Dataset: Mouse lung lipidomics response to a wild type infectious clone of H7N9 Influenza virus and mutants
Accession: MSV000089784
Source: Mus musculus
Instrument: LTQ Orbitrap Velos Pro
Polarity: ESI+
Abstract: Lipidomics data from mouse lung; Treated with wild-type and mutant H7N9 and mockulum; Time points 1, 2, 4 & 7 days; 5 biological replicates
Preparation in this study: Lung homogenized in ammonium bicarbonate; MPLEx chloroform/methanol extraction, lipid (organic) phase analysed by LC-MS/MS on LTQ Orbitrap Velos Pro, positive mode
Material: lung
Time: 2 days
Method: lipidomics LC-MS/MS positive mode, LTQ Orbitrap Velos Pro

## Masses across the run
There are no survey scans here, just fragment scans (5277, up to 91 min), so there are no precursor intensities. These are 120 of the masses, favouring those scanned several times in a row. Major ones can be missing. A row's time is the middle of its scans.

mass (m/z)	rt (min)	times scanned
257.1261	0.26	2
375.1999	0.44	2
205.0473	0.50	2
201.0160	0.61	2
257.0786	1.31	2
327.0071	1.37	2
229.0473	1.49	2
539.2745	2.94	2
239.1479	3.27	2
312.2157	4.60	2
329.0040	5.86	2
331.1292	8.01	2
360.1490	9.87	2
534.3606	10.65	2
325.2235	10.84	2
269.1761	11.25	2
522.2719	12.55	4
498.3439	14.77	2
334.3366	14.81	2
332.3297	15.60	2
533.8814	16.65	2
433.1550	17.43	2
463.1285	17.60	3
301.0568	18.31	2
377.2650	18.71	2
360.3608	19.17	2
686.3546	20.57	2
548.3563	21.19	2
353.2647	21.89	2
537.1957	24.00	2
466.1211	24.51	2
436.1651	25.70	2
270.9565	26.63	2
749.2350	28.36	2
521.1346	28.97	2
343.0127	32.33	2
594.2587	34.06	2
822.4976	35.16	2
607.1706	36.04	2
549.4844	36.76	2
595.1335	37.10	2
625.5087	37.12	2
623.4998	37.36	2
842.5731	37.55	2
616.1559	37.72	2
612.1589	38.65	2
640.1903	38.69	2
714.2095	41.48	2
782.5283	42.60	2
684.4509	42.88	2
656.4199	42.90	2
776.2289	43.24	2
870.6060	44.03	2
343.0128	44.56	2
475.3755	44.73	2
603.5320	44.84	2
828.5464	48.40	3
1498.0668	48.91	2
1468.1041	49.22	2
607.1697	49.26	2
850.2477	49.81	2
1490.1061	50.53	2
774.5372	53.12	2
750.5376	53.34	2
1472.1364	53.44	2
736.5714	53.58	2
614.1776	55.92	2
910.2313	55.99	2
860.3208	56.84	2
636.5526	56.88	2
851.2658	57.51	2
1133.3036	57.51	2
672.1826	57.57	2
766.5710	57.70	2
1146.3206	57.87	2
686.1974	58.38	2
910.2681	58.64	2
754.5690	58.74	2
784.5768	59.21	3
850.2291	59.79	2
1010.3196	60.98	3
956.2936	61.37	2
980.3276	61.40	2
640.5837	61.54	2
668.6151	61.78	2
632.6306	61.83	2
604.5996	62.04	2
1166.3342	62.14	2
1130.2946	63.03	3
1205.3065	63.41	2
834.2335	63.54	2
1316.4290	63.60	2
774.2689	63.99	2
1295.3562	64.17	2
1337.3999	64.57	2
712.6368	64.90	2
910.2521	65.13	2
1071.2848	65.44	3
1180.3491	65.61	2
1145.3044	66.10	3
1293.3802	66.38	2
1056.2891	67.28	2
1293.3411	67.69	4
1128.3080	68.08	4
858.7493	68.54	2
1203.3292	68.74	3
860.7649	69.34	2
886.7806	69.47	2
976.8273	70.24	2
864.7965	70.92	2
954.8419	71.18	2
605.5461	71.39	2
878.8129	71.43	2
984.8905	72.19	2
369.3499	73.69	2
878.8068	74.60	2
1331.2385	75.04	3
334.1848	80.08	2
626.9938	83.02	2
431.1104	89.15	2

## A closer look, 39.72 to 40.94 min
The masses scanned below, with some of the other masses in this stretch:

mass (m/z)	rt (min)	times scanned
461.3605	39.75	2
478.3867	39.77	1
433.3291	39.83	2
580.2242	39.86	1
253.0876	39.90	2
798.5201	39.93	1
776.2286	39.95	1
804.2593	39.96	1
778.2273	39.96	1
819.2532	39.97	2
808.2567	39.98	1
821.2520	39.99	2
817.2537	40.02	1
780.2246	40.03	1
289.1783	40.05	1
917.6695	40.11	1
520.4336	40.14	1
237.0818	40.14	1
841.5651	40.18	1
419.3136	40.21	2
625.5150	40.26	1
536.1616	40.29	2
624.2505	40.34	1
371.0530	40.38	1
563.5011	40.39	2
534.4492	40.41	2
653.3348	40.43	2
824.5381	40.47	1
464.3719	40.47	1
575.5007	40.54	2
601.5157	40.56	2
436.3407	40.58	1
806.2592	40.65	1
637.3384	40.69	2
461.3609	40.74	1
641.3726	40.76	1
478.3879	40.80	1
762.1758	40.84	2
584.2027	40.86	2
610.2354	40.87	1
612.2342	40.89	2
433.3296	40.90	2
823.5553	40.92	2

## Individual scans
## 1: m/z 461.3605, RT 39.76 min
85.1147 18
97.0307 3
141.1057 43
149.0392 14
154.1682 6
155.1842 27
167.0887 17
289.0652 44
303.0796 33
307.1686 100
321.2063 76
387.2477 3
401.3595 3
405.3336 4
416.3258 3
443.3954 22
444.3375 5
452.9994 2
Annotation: Composition C29H49O4+; not identified further. This scan alone may not settle the call. Some main peaks are unassigned, so the spectrum may be mixed.

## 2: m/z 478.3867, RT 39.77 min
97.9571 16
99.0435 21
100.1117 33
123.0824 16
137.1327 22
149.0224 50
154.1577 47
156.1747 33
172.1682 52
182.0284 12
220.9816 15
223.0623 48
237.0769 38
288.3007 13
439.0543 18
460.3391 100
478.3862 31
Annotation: Tentative composition C29H52NO4+. Another ion of the same compound would help confirm this.

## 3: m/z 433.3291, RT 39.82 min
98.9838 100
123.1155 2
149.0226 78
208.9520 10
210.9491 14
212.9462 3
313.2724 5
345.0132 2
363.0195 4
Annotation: Tentative composition C27H45O4+. Some main peaks are unassigned, so the spectrum may be mixed.

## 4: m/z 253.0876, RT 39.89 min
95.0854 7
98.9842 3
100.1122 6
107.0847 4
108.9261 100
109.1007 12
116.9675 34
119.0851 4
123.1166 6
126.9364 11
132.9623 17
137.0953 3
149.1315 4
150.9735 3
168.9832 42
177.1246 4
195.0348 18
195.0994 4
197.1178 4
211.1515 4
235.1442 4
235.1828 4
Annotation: Small ions: 123.1166 C9H15+, 109.1007 C8H13+, 95.0854 C7H11+.

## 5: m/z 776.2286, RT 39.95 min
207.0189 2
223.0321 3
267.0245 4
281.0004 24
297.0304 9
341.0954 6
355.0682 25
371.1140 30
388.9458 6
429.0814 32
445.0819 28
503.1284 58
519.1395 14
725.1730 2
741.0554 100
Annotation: Likely siloxane background ion. This scan alone may not settle the call. (p = 0.93)

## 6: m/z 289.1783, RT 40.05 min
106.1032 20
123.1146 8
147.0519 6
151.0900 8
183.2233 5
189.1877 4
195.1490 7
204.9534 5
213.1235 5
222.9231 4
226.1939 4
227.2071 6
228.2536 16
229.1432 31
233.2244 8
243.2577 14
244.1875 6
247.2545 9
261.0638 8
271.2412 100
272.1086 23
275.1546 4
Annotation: Composition C18H25O3+; not identified further. This scan alone may not settle the call. Some main peaks are unassigned, so the spectrum may be mixed.

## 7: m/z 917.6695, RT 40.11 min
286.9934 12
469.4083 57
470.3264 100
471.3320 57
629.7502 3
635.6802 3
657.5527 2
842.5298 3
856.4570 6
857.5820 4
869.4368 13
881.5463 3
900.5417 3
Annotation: Tentative composition C56H92NaO8+. The selected precursor is its M+2 isotope peak.

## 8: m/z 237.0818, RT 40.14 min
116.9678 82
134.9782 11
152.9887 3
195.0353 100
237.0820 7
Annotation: Likely inorganic or metal-containing ion. (p = 0.93)

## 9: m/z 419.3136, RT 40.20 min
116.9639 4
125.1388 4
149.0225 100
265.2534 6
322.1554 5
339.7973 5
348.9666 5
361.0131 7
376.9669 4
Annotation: Ion C26H43O4+, likely [M+H]+ of C26H42O4; structure open. (p = 0.70). Likely class: Benzene and substituted derivatives.
Peak assignments: 149.0225 C8H5O3+
Chance of each structure for C26H42O4 [M+H]+: Diisononyl phthalate, CC(C)CCCCCCOC(=O)c1ccccc1C(=O)OCCCCCCC(C)C: 25%; Octyl decyl phthalate, CCCCCCCCCCOC(=O)c1ccccc1C(=O)OCCCCCCCC: 5%; 2-O-(5-methylhexyl) 1-O-undecyl benzene-1,2-dicarboxylate, CCCCCCCCCCCOC(=O)c1ccccc1C(=O)OCCCCC(C)C: 4%; 1-O-dodecyl 2-O-(4-methylpentyl) benzene-1,2-dicarboxylate, CCCCCCCCCCCCOC(=O)c1ccccc1C(=O)OCCCC(C)C: 4%; 2-O-butan-2-yl 1-O-tetradecyl benzene-1,2-dicarboxylate, CCCCCCCCCCCCCCOC(=O)c1ccccc1C(=O)OC(C)CC: 4%; none of these: 58%

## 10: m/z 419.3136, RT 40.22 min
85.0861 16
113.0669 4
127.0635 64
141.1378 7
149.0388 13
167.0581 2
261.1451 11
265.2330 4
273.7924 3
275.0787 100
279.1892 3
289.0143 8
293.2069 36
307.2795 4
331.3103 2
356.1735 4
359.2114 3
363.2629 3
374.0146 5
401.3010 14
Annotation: Composition C26H43O4+; not identified further. This scan alone may not settle the call. Some main peaks are unassigned, so the spectrum may be mixed.

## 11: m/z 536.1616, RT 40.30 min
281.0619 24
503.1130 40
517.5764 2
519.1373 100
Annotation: Likely siloxane background ion. This scan alone may not settle the call. (p = 0.93)

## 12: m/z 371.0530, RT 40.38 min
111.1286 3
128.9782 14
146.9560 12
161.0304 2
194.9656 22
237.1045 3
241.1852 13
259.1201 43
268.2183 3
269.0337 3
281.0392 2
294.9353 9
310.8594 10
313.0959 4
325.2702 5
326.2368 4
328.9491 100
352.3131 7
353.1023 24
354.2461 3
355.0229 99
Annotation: Likely metal adduct ion. This scan alone may not settle the call. (p = 0.63)

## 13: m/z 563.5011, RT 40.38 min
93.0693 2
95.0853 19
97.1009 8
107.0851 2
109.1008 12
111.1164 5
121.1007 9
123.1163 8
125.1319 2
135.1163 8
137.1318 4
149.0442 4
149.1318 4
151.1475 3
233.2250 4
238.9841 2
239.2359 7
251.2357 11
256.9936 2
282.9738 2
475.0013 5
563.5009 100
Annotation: Tentative composition C36H67O4+.
Peak assignments: 93.0693 C7H9+; 95.0853 C7H11+; 97.1009 C7H13+; 107.0851 C8H11+; 109.1008 C8H13+; 111.1164 C8H15+; 121.1007 C9H13+; 123.1163 C9H15+; 125.1319 C9H17+; 135.1163 C10H15+; 137.1318 C10H17+; 149.1318 C11H17+; 151.1475 C11H19+; 233.2250 C17H29+; 239.2359 C16H31O+; 251.2357 C17H31O+; 563.5009 precursor

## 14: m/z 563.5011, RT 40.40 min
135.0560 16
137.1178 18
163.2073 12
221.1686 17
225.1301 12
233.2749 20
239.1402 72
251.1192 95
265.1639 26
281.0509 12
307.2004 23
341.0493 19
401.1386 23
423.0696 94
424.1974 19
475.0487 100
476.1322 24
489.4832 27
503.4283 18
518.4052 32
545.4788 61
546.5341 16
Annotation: Composition C36H67O4+; not identified further. This scan alone may not settle the call. Some main peaks are unassigned, so the spectrum may be mixed.

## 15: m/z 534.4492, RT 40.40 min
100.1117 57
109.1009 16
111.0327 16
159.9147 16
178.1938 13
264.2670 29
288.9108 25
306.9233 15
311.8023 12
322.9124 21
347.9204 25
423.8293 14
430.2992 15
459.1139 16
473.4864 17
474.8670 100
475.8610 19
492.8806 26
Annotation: Small ions: 109.1009 C8H13+, 100.1117 C6H14N+.

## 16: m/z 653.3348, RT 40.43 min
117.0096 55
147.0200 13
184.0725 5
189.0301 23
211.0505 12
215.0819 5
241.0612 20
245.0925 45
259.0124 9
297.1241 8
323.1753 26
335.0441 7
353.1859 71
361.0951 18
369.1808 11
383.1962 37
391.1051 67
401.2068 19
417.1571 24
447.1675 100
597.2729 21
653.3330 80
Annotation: Tentative composition C34H55O8P2+. (p = 0.57).
Peak assignments: 147.0200 C5H8O3P+; 189.0301 C7H10O4P+; 211.0505 C10H12O3P+; 215.0819 C10H16O3P+; 241.0612 C11H14O4P+; 245.0925 C11H18O4P+; 259.0124 C6H13O7P2+; 297.1241 C15H22O4P+; 323.1753 C18H28O3P+; 353.1859 C19H30O4P+; 361.0951 C15H23O6P2+; 369.1808 C19H30O5P+; 383.1962 C20H32O5P+; 391.1051 C16H25O7P2+; 417.1571 C19H31O6P2+; 447.1675 C20H33O7P2+; 597.2729 C30H47O8P2+ (C4H8 lost); 653.3330 precursor

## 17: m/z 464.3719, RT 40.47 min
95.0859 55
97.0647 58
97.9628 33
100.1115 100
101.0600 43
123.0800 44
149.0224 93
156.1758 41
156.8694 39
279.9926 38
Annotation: Tentative composition C28H50NO4+. (p = 0.50).
Peak assignments: 95.0859 C7H11+; 97.0647 C6H9O+; 100.1115 C6H14N+; 101.0600 C5H9O2+; 123.0800 C8H11O+; 149.0224 C8H5O3+

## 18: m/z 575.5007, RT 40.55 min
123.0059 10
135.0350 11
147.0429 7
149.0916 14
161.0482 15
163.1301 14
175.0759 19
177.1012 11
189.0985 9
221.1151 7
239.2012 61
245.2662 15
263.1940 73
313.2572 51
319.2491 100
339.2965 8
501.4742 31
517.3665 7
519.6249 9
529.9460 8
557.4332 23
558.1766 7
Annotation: Composition C37H67O4+; not identified further. This scan alone may not settle the call. Some main peaks are unassigned, so the spectrum may be mixed.

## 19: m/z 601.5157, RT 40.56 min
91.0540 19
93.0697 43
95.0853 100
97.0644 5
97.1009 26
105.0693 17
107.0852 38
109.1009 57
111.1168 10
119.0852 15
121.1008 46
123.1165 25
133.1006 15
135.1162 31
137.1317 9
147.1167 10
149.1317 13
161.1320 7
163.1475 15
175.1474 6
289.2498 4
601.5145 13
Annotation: Ion C39H69O4+, likely [M+H-H2O]+ of C39H70O5; structure open. (p = 0.80).
Peak assignments: 91.0540 C7H7+; 93.0697 C7H9+; 95.0853 C7H11+; 97.0644 C6H9O+; 97.1009 C7H13+; 105.0693 C8H9+; 107.0852 C8H11+; 109.1009 C8H13+; 111.1168 C8H15+; 119.0852 C9H11+; 121.1008 C9H13+; 123.1165 C9H15+; 133.1006 C10H13+; 135.1162 C10H15+; 137.1317 C10H17+; 147.1167 C11H15+; 149.1317 C11H17+; 161.1320 C12H17+; 163.1475 C12H19+; 175.1474 C13H19+; 289.2498 C20H33O+; 601.5145 precursor

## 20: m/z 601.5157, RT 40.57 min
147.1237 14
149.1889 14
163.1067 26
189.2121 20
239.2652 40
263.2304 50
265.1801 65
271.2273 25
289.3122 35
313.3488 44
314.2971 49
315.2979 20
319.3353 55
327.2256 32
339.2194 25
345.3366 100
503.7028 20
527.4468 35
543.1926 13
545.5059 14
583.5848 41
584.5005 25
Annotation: Tentative composition C39H69O4+.

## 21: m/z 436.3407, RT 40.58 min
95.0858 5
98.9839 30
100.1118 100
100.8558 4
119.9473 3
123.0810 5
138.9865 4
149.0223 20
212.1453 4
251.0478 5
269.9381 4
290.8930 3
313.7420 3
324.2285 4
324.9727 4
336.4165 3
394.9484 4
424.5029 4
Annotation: Small ions: 100.1118 C6H14N+, 95.0858 C7H11+. Candidate ion formulas, none certain: C26H46NO4+ 0.30.

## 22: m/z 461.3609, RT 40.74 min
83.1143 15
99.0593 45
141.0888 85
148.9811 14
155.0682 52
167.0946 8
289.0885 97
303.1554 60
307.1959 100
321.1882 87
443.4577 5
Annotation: Tentative composition C29H49O4+. Another ion of the same compound would help confirm this. Some main peaks are unassigned, so the spectrum may be mixed.

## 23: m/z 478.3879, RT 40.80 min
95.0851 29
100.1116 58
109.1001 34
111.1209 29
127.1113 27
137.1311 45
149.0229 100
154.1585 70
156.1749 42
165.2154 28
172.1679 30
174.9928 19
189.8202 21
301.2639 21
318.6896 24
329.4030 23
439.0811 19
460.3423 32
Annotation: Small ions: 156.1749 C10H22N+, 154.1585 C10H20N+, 137.1311 C10H17+, 109.1001 C8H13+, 100.1116 C6H14N+, 95.0851 C7H11+.

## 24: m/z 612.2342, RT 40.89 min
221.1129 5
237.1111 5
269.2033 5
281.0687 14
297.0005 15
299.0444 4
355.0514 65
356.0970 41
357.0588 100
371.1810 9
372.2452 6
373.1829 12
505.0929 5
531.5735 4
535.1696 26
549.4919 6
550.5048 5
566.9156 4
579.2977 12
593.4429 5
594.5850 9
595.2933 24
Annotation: Likely siloxane background ion. This scan alone may not settle the call. (p = 0.93)

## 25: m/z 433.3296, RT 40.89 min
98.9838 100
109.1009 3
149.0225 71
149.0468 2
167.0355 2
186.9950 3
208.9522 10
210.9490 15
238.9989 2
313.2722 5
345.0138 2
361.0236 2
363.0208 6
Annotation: Tentative composition C27H45O4+. Some main peaks are unassigned, so the spectrum may be mixed.

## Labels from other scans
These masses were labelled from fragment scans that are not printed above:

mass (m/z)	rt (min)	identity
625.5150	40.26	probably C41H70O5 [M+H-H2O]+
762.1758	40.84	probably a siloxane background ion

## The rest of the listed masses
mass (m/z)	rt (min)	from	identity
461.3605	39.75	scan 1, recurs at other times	probably C29H49O4+ (the spectrum may be mixed) (perhaps background, or a peak's tail)
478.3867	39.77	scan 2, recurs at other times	tentatively C29H52NO4+ (perhaps background, or a peak's tail)
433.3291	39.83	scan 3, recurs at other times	tentatively C27H45O4+ (the spectrum may be mixed) (perhaps background, or a peak's tail)
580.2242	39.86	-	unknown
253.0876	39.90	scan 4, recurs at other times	unknown (perhaps background, or a peak's tail)
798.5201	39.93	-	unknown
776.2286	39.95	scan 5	probably a siloxane background ion
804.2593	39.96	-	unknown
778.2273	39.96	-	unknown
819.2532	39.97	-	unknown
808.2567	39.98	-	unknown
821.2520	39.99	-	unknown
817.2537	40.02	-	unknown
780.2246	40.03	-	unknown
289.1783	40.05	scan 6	probably C18H25O3+ (the spectrum may be mixed)
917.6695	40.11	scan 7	perhaps an isotope peak of C56H92NaO8+
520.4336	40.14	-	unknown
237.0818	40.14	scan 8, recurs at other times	probably an inorganic or metal-containing ion (perhaps background, or a peak's tail)
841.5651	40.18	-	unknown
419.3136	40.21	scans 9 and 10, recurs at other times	probably C26H42O4 [M+H]+ (perhaps background, or a peak's tail)
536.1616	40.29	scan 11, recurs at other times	probably a siloxane background ion (perhaps background, or a peak's tail)
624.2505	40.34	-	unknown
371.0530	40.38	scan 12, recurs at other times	probably a metal adduct ion (perhaps background, or a peak's tail)
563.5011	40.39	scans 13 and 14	tentatively C36H67O4+
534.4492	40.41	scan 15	unknown
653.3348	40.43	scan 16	tentatively C34H55O8P2+
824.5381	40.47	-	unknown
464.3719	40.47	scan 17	tentatively C28H50NO4+
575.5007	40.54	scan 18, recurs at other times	probably C37H67O4+ (the spectrum may be mixed) (perhaps background, or a peak's tail)
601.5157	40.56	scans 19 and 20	probably C39H70O5 [M+H-H2O]+
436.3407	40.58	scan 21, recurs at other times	unknown (perhaps background, or a peak's tail)
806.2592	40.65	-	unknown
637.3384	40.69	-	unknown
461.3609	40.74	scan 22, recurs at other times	tentatively C29H49O4+ (the spectrum may be mixed) (perhaps background, or a peak's tail)
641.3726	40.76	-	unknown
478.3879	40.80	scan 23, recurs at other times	unknown (perhaps background, or a peak's tail)
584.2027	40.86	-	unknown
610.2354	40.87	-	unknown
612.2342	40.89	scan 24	probably a siloxane background ion
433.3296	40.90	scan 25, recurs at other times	tentatively C27H45O4+ (the spectrum may be mixed) (perhaps background, or a peak's tail)
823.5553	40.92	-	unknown